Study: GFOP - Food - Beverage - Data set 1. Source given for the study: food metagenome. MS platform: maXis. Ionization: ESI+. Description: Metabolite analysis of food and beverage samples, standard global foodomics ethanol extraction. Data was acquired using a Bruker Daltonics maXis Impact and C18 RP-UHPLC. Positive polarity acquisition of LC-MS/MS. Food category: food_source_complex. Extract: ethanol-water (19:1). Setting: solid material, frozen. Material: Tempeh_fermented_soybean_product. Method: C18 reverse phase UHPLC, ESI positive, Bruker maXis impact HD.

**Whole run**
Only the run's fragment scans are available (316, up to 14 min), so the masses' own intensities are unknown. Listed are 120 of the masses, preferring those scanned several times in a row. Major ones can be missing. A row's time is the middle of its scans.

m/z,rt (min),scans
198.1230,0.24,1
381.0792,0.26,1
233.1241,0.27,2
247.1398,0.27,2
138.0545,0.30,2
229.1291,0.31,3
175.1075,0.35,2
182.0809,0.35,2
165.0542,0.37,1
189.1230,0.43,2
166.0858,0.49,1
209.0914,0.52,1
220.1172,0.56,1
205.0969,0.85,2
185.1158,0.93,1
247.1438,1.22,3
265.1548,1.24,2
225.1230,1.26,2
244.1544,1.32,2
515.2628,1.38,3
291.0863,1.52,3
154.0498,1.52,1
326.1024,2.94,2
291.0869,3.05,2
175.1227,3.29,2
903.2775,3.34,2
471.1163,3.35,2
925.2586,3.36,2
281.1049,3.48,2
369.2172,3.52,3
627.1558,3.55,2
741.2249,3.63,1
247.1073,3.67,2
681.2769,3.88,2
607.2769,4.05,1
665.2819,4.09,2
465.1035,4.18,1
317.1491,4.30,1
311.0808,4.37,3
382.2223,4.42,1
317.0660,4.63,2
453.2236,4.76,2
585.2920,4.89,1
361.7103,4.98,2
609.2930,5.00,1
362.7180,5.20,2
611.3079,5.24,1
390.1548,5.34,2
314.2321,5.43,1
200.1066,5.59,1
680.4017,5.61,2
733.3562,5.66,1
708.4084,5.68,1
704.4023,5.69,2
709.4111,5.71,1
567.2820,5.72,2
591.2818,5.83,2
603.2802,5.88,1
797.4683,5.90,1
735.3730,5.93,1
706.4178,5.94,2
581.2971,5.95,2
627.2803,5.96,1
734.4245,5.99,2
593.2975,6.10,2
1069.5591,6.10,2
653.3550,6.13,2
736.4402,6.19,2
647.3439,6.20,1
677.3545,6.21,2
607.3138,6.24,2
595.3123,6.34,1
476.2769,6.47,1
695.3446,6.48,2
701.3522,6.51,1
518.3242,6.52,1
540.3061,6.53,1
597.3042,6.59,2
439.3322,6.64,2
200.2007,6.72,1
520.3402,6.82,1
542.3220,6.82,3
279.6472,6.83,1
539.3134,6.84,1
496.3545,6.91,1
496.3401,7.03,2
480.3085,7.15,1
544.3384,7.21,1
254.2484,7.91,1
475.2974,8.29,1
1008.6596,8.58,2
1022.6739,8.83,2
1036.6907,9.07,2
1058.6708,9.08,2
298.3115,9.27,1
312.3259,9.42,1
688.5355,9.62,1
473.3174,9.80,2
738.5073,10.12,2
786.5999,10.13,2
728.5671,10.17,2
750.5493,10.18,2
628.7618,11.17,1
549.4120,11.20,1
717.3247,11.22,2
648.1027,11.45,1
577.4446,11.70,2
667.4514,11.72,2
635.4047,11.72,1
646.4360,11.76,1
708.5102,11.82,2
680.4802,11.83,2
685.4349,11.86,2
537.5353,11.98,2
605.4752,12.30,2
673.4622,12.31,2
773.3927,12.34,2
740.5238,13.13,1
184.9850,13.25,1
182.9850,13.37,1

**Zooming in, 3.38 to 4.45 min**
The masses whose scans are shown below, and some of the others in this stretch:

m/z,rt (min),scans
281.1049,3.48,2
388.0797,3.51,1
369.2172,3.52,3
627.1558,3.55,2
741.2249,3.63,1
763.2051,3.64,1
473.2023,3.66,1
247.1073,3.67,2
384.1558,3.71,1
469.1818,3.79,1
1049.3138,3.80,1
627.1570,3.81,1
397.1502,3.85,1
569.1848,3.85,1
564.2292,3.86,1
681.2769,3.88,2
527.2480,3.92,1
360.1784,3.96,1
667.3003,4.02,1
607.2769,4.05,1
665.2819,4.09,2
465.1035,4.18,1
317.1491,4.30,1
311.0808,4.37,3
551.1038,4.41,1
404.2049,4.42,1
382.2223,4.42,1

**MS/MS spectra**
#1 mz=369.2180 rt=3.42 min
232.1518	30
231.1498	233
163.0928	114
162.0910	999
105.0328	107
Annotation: Likely formula C22H28N2O3 ([M+H]+, ion C22H29N2O3+).
Peak assignments:
105.0328 C7H5O+
162.0910 C10H12NO+
231.1498 C14H19N2O+

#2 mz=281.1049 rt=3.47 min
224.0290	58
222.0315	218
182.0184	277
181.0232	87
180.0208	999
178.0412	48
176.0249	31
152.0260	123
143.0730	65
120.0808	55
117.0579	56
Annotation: The ion is C14H18ClN2O2+. Likely class: Carboxylic acids and derivatives.
Peak assignments:
120.0808 C8H10N+
152.0260 C8H7ClN+
178.0412 C10H9ClN+
180.0208 C9H7ClNO+
222.0315 C11H9ClNO2+

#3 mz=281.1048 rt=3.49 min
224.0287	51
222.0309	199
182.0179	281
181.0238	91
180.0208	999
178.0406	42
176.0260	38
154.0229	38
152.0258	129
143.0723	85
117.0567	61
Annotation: The ion is C14H18ClN2O2+. Likely class: Carboxylic acids and derivatives.
Peak assignments:
152.0258 C8H7ClN+
178.0406 C10H9ClN+
180.0208 C9H7ClNO+
222.0309 C11H9ClNO2+

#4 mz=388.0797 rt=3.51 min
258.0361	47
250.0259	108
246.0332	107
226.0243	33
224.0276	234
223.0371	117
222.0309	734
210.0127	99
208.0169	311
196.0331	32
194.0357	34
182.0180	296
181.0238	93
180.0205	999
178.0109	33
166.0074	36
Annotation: Likely formula C16H18ClNO8 ([M+H]+, ion C16H19ClNO8+).
Peak assignments:
180.0205 C9H7ClNO+
208.0169 C10H7ClNO2+
222.0309 C11H9ClNO2+
224.0276 C14H7ClN+
246.0332 C13H9ClNO2+
250.0259 C12H9ClNO3+
258.0361 C7H13ClNO7+

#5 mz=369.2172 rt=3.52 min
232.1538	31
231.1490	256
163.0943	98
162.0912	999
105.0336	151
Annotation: Likely formula C22H28N2O3 ([M+H]+, ion C22H29N2O3+).
Peak assignments:
105.0336 C7H5O+
162.0912 C10H12NO+
231.1490 C14H19N2O+

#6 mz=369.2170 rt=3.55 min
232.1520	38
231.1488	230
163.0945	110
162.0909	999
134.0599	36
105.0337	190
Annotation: Likely formula C22H28N2O3 ([M+H]+, ion C22H29N2O3+).
Peak assignments:
105.0337 C7H5O+
162.0909 C10H12NO+
231.1488 C14H19N2O+

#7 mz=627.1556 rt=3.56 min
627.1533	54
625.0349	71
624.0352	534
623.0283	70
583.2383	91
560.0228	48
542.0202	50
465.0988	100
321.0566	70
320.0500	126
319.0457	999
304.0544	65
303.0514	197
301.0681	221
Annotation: The ion is C27H31O17+. Likely class: Flavonoids.
Peak assignments:
301.0681 C16H13O6+
303.0514 C15H11O7+
319.0457 C15H11O8+
465.0988 C21H21O12+
627.1533 precursor

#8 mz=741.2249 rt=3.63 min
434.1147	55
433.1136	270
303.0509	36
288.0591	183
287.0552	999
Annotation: Likely formula C33H40O19 ([M+H]+, ion C33H41O19+). Likely class: Flavonoids.
Peak assignments:
287.0552 C15H11O6+
433.1136 C21H21O10+
Candidates for C33H40O19 [M+H]+, with the chance of each:
CC1OC(Oc2cc(O)c3c(=O)c(OC4OC(C)C(O)C(O)C4OC4OC(CO)C(O)C(O)C4O)c(-c4ccc(O)cc4)oc3c2)C(O)C(O)C1O (0.13)
CC1OC(Oc2cc(O)c3c(=O)c(OC4OC(C)C(OC5OC(CO)C(O)C(O)C5O)C(O)C4O)c(-c4ccc(O)cc4)oc3c2)C(O)C(O)C1O (0.13)
Kaempferol-3-Glucoside-2''-Rhamnoside-7-Rhamnoside, CC1OC(Oc2cc(O)c3c(=O)c(OC4OC(CO)C(O)C(O)C4OC4OC(C)C(O)C(O)C4O)c(-c4ccc(O)cc4)oc3c2)C(O)C(O)C1O (0.08)
CC1OC(Oc2c(-c3ccc(O)cc3)oc3cc(OC4OC(CO)C(O)C(O)C4OC4OC(C)C(O)C(O)C4O)cc(O)c3c2=O)C(O)C(O)C1O (0.08)
something else (0.58)

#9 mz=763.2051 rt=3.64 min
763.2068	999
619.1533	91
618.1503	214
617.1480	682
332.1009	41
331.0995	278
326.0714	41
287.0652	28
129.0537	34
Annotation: Comes out with scan 8, and the two masses fit one molecule, C33H40O19, as [M+H]+ there and [M+Na]+ here. Tentatively CC1OC(Oc2c(-c3ccc(O)cc3)oc3cc(OC4OC(CO)C(O)C(O)C4OC4OC(C)C(O)C(O)C4O)cc(O)c3c2=O)C(O)C(O)C1O or a related isomer (C33H40O19, [M+Na]+). Likely class: Flavonoids.
Peak assignments:
129.0537 C6H9O3+
287.0652 C17H12NaO3+
763.2068 precursor
Candidates for C33H40O19 [M+Na]+, with the chance of each:
CC1OC(Oc2c(-c3ccc(O)cc3)oc3cc(OC4OC(CO)C(O)C(O)C4OC4OC(C)C(O)C(O)C4O)cc(O)c3c2=O)C(O)C(O)C1O (0.19)
Kaempferol-3-O-robinoside-7-O-rhamnoside, CC1OC(OCC2OC(Oc3c(-c4ccc(O)cc4)oc4cc(OC5OC(C)C(O)C(O)C5O)cc(O)c4c3=O)C(O)C(O)C2O)C(O)C(O)C1O (0.11)
something else (0.70)

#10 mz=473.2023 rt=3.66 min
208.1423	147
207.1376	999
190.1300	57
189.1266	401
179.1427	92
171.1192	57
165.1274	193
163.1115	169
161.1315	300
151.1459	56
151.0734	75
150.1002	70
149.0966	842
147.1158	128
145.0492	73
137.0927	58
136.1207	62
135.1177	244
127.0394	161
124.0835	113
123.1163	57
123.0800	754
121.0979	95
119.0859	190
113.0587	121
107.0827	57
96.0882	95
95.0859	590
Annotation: The ion is C22H33O11+.
Peak assignments:
95.0859 C7H11+
113.0587 C6H9O2+
119.0859 C9H11+
123.0800 C8H11O+
123.1163 C9H15+
127.0394 C6H7O3+
135.1177 C10H15+
145.0492 C6H9O4+
147.1158 C11H15+
149.0966 C10H13O+
161.1315 C12H17+
163.1115 C11H15O+
165.1274 C11H17O+
179.1427 C12H19O+
189.1266 C13H17O+
207.1376 C13H19O2+

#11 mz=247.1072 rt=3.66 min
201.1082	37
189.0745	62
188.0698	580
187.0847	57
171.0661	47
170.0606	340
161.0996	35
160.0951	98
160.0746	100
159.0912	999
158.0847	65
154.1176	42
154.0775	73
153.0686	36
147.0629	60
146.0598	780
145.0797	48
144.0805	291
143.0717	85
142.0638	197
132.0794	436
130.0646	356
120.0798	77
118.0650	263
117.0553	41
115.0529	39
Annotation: Putatively N-Acetyltryptophan (C13H14N2O3, [M+H]+): C(c1c[nH]c2ccccc12)C(N=C(C)O)C(=O)O. (Organic acids and derivatives > Carboxylic acids and derivatives).
Peak assignments:
115.0529 C9H7+
117.0553 C5H9O3+
118.0650 C8H8N+ from *c1c[nH]c2ccccc12
130.0646 C9H8N+ indolylmethyl (quinolinium)
132.0794 C9H10N+ from *Cc1c[nH]c2ccccc12
142.0638 C10H8N+
144.0805 C10H10N+
146.0598 C9H8NO+
159.0912 C10H11N2+ tryptophan immonium
160.0746 C10H10NO+
170.0606 C11H8NO+
187.0847 C11H11N2O+
188.0698 C11H10NO2+ from *C(Cc1c[nH]c2ccccc12)C(=O)O

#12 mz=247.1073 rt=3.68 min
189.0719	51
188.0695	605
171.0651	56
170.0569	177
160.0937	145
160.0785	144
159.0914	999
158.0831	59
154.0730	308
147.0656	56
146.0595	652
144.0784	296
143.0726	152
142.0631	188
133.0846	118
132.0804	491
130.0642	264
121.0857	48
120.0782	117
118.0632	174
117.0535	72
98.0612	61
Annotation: C13H14N2O3, seen as [M+H]+. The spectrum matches N-Acetyltryptophan, CC(O)=NC(Cc1c[nH]c2ccccc12)C(=O)O (MSI level 2). Class: Organic acids and derivatives > Carboxylic acids and derivatives.
Peak assignments:
117.0535 C5H9O3+
130.0642 C9H8N+ indolylmethyl (quinolinium)
132.0804 C9H10N+ from *Cc1c[nH]c2ccccc12
146.0595 C9H8NO+
159.0914 C10H11N2+ tryptophan immonium
188.0695 C11H10NO2+ from *C(Cc1c[nH]c2ccccc12)C(=O)O

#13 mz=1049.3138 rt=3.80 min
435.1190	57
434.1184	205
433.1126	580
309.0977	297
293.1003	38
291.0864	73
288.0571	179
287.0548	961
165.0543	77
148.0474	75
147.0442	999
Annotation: The ion is C48H57O26+. Likely class: Flavonoids.
Peak assignments:
147.0442 C9H7O2+
165.0543 C9H9O3+
287.0548 C15H11O6+
291.0864 C15H15O6+
309.0977 C15H17O7+
433.1126 C21H21O10+

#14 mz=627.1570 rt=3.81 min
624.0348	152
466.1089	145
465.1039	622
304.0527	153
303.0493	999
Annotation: The ion is C27H31O17+. Likely class: Flavonoids.
Peak assignments:
303.0493 C15H11O7+
465.1039 C21H21O12+
Candidates, with the chance of each:
Delphinidin 3,5-diglucoside, OCC1OC(Oc2cc3c(OC4OC(CO)C(O)C(O)C4O)cc(O)cc3[o+]c2-c2cc(O)c(O)c(O)c2)C(O)C(O)C1O as [M]+ (0.18)
q-Gal-glu, O=c1c(OC2OC(CO)C(O)C(O)C2O)c(-c2ccc(O)c(O)c2)oc2cc(OC3OC(CO)C(O)C(O)C3O)cc(O)c12 as [M+H]+ (0.08)
something else (0.74)

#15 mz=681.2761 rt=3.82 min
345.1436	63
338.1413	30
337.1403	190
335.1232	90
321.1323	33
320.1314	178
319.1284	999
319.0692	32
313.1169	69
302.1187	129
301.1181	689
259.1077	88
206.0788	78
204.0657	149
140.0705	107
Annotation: Candidate ion formulas, none certain: C34H41N4O11+ 0.12. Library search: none.

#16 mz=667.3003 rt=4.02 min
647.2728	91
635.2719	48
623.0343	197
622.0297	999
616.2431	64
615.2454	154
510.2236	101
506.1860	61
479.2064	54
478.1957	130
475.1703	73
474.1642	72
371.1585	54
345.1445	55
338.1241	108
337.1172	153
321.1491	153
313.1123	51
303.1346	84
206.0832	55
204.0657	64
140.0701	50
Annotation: Ion formula probably C34H43N4O10+. A better scan would help confirm this. Much of the strong signal is not assigned to this ion.

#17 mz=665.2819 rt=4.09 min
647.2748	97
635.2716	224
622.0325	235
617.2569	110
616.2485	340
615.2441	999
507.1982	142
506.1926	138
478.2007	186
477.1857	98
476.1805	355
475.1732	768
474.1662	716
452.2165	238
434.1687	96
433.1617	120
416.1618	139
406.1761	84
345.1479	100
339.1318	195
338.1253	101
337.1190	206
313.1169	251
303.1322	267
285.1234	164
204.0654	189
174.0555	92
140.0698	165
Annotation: Likely formula C34H40N4O10 ([M+H]+, ion C34H41N4O10+). Likely class: Tetrapyrroles and derivatives.
Peak assignments:
140.0698 C7H10NO2+
174.0555 C10H8NO2+
204.0654 C11H10NO3+
285.1234 C16H17N2O3+
303.1322 C16H19N2O4+
313.1169 C17H17N2O4+
416.1618 C24H22N3O4+
434.1687 C24H24N3O5+
452.2165 C25H30N3O5+
476.1805 C26H26N3O6+
478.2007 C31H28NO4+
615.2441 C33H35N4O8+
617.2569 C33H37N4O8+
635.2716 C33H39N4O9+
647.2748 C34H39N4O9+

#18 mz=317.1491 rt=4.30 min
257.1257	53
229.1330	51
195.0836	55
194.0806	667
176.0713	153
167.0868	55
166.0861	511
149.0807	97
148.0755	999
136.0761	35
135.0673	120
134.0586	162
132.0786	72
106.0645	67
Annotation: Likely formula C17H20N2O4 ([M+H]+, ion C17H21N2O4+).
Peak assignments:
106.0645 C7H8N+
134.0586 C8H8NO+
148.0755 C9H10NO+
166.0861 C9H12NO2+
176.0713 C10H10NO2+
194.0806 C10H12NO3+
229.1330 C14H17N2O+
257.1257 C15H17N2O2+
Candidates for C17H20N2O4 [M+H]+, with the chance of each:
Cc1c(C=O)[nH]c(Cc2[nH]c(C=O)c(C)c2CCC(=O)O)c1C (in silico) (0.13)
Cc1c(C=O)[nH]c(Cc2[nH]c(C=O)c(CCC(=O)O)c2C)c1C (in silico) (0.03)
something else (0.84)

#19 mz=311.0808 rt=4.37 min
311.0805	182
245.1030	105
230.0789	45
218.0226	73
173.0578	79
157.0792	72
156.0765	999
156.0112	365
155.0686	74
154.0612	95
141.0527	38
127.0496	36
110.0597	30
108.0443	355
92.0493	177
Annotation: [M+H]+ of C12H14N4O4S, probably Sulfadimethoxine, COc1cc(NS(=O)(=O)c2ccc(N)cc2)nc(OC)n1. Likely class: Benzene and substituted derivatives.
Peak assignments:
92.0493 C6H6N+ from *c1ccc(N)cc1
108.0443 C6H6NO+
154.0612 C6H8N3O2+ from *Nc1cc(OC)nc(OC)n1
156.0112 C6H6NO2S+ from *S(=O)(=O)c1ccc(N)cc1
156.0765 C6H10N3O2+ from *Nc1cc(OC)nc(OC)n1
218.0226 C6H8N3O4S+ from *S(=O)(=O)Nc1cc(OC)nc(OC)n1
245.1030 C12H13N4O2+
311.0805 precursor
Candidates for C12H14N4O4S [M+H]+, with the chance of each:
Sulfadimethoxine, COc1cc(NS(=O)(=O)c2ccc(N)cc2)nc(OC)n1 (0.79)
sulphamoprine, COc1cc(OC)nc(NS(=O)(=O)c2ccc(N)cc2)n1 (0.09)
Sulfadoxine, COc1ncnc(NS(=O)(=O)c2ccc(N)cc2)c1OC (0.05)
something else (0.07)

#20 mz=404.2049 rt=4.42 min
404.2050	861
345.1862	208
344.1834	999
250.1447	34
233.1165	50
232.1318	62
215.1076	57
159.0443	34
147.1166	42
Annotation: Ion formula probably C20H31NNaO6+.
Peak assignments:
147.1166 C11H15+
215.1076 C14H15O2+
233.1165 C14H17O3+
344.1834 C18H27NNaO4+
404.2050 precursor

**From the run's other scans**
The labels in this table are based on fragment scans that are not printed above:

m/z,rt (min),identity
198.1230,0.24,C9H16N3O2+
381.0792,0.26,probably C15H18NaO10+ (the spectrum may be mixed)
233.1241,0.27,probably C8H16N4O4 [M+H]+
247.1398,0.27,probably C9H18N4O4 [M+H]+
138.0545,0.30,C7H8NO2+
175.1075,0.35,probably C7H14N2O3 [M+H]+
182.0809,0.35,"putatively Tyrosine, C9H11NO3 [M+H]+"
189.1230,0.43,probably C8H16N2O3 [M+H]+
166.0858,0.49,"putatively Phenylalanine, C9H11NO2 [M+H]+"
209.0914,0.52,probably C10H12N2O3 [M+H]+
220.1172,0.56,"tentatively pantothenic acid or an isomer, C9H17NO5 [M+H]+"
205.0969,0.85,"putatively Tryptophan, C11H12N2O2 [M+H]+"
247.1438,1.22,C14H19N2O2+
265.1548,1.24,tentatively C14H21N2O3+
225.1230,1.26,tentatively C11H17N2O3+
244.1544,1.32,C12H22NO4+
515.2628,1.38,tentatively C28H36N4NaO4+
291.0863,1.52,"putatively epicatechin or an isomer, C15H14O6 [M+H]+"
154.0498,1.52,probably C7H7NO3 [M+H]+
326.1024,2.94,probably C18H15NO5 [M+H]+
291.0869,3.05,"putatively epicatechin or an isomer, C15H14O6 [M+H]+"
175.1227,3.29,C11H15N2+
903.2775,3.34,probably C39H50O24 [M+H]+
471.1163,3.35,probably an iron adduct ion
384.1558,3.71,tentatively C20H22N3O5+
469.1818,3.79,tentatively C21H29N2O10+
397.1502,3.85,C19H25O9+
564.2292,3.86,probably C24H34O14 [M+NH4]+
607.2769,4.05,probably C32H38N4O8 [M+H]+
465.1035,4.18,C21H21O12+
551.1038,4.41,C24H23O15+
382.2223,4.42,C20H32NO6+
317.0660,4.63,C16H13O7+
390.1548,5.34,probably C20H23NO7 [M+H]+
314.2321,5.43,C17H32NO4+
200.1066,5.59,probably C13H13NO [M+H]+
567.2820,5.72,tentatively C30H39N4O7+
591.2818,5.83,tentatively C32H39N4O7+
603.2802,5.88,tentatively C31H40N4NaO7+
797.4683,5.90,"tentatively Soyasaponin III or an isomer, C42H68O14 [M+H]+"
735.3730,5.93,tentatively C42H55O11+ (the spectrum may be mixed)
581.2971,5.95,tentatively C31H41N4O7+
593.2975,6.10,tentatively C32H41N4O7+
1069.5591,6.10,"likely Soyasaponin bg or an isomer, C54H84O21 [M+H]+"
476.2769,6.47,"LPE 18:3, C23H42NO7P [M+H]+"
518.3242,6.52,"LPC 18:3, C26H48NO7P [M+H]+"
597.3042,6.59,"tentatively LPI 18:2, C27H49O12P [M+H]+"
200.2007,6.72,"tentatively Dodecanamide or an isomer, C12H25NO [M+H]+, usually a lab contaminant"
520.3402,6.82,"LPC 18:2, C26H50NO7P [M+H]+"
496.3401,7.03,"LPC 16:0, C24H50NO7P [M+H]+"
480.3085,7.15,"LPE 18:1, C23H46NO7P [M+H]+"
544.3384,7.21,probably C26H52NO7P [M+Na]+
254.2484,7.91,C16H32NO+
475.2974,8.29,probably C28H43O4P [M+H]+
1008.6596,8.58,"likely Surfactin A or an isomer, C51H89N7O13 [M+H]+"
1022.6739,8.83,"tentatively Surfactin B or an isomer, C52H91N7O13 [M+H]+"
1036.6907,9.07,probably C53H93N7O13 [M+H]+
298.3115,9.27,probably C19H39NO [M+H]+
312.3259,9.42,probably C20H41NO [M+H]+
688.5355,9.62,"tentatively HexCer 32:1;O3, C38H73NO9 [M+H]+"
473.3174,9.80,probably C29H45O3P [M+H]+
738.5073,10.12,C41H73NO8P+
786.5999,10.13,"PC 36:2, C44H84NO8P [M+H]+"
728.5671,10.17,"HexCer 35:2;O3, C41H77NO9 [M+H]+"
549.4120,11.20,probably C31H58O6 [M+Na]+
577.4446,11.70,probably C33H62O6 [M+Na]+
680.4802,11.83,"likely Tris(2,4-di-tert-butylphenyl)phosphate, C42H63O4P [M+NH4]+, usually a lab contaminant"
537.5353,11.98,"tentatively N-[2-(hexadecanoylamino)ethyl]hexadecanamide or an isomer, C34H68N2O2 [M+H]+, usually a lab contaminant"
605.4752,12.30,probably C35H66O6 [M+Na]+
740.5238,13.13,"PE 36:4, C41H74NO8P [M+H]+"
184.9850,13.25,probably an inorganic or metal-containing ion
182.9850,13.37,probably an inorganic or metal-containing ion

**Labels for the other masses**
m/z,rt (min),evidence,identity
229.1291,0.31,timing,probably [M+H-H2O]+ of the molecule that gives 247.1398 (C9H18N4O4)
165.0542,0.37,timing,probably [M+H-NH3]+ of the molecule that gives 182.0809 (putatively Tyrosine)
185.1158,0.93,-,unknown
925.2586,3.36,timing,probably [M+Na]+ of the molecule that gives 903.2775 (C39H50O24)
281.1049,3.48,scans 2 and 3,C14H18ClN2O2+
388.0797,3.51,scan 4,probably C16H18ClNO8 [M+H]+
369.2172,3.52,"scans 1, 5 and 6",probably C22H28N2O3 [M+H]+
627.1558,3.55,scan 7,C27H31O17+
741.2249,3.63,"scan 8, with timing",probably [M+H]+ of the molecule that gives 763.2051 (C33H40O19)
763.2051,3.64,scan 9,"tentatively CC1OC(Oc2c(-c3ccc(O)cc3)oc3cc(OC4OC(CO)C(O)C(O)C4OC4OC(C)C(O)C(O)C4O)cc(O)c3c2=O)C(O)C(O)C1O or an isomer, C33H40O19 [M+Na]+"
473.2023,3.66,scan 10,C22H33O11+
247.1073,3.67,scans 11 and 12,"putatively N-Acetyltryptophan, C13H14N2O3 [M+H]+"
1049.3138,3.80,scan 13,C48H57O26+
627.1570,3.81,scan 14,C27H31O17+
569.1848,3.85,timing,probably [M+Na]+ of the molecule that gives 564.2292 (C24H34O14)
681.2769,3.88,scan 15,unknown
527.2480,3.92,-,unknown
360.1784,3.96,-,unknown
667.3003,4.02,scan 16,tentatively C34H43N4O10+ (the spectrum may be mixed)
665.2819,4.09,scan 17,probably C34H40N4O10 [M+H]+
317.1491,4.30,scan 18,probably C17H20N2O4 [M+H]+
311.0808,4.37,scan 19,"likely Sulfadimethoxine, C12H14N4O4S [M+H]+, often an added standard"
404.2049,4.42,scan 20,tentatively C20H31NNaO6+
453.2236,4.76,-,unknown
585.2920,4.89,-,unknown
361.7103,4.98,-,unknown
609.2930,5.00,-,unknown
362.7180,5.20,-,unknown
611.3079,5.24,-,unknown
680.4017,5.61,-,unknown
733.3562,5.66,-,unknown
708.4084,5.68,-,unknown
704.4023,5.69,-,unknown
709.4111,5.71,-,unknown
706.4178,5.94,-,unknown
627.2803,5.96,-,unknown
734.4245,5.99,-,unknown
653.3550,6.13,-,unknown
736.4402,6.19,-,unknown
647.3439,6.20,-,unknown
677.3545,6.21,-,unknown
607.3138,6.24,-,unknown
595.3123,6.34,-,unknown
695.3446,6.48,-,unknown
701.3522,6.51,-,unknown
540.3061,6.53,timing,probably [M+Na]+ of the molecule that gives 518.3242 (LPC 18:3)
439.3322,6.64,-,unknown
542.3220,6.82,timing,probably [M+Na]+ of the molecule that gives 520.3402 (LPC 18:2)
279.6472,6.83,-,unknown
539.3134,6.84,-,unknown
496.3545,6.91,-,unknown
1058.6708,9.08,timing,probably [M+Na]+ of the molecule that gives 1036.6907 (C53H93N7O13)
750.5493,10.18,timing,probably [M+Na]+ of the molecule that gives 728.5671 (HexCer 35:2;O3)
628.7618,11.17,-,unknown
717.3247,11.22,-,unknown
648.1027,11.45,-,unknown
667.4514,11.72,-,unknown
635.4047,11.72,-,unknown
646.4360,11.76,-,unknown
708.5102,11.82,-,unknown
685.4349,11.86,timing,"probably [M+Na]+ of the molecule that gives 680.4802 (likely Tris(2,4-di-tert-butylphenyl)phosphate), usually a lab contaminant"
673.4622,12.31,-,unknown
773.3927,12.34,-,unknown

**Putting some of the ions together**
- At 0.27 min, 2 masses probably come from one molecule, C9H18N4O4: 247.1398 [M+H]+ and 229.1291 [M+H-H2O]+.
- At 0.35 min, 2 masses probably come from one molecule, putatively Tyrosine (C9H11NO3): 182.0809 [M+H]+ and 165.0542 [M+H-NH3]+.
- At 3.34 min, 2 masses probably come from one molecule, C39H50O24: 903.2775 [M+H]+ and 925.2586 [M+Na]+.
- At 3.64 min, 2 masses probably come from one molecule, tentatively CC1OC(Oc2c(-c3ccc(O)cc3)oc3cc(OC4OC(CO)C(O)C(O)C4OC4OC(C)C(O)C(O)C4O)cc(O)c3c2=O)C(O)C(O)C1O or an isomer (C33H40O19): 763.2051 [M+Na]+ and 741.2249 [M+H]+.
- At 3.86 min, 2 masses probably come from one molecule, C24H34O14: 564.2292 [M+NH4]+ and 569.1848 [M+Na]+.
- At 6.52 min, 2 masses probably come from one molecule, LPC 18:3 (C26H48NO7P): 518.3242 [M+H]+ and 540.3061 [M+Na]+.
- At 6.82 min, 2 masses probably come from one molecule, LPC 18:2 (C26H50NO7P): 520.3402 [M+H]+ and 542.3220 [M+Na]+.
- At 9.07 min, 2 masses probably come from one molecule, C53H93N7O13: 1036.6907 [M+H]+ and 1058.6708 [M+Na]+.
- At 10.17 min, 2 masses probably come from one molecule, HexCer 35:2;O3 (C41H77NO9): 728.5671 [M+H]+ and 750.5493 [M+Na]+.
- At 11.83 min, 2 masses probably come from one molecule, likely Tris(2,4-di-tert-butylphenyl)phosphate (C42H63O4P), usually a lab contaminant: 680.4802 [M+NH4]+ and 685.4349 [M+Na]+.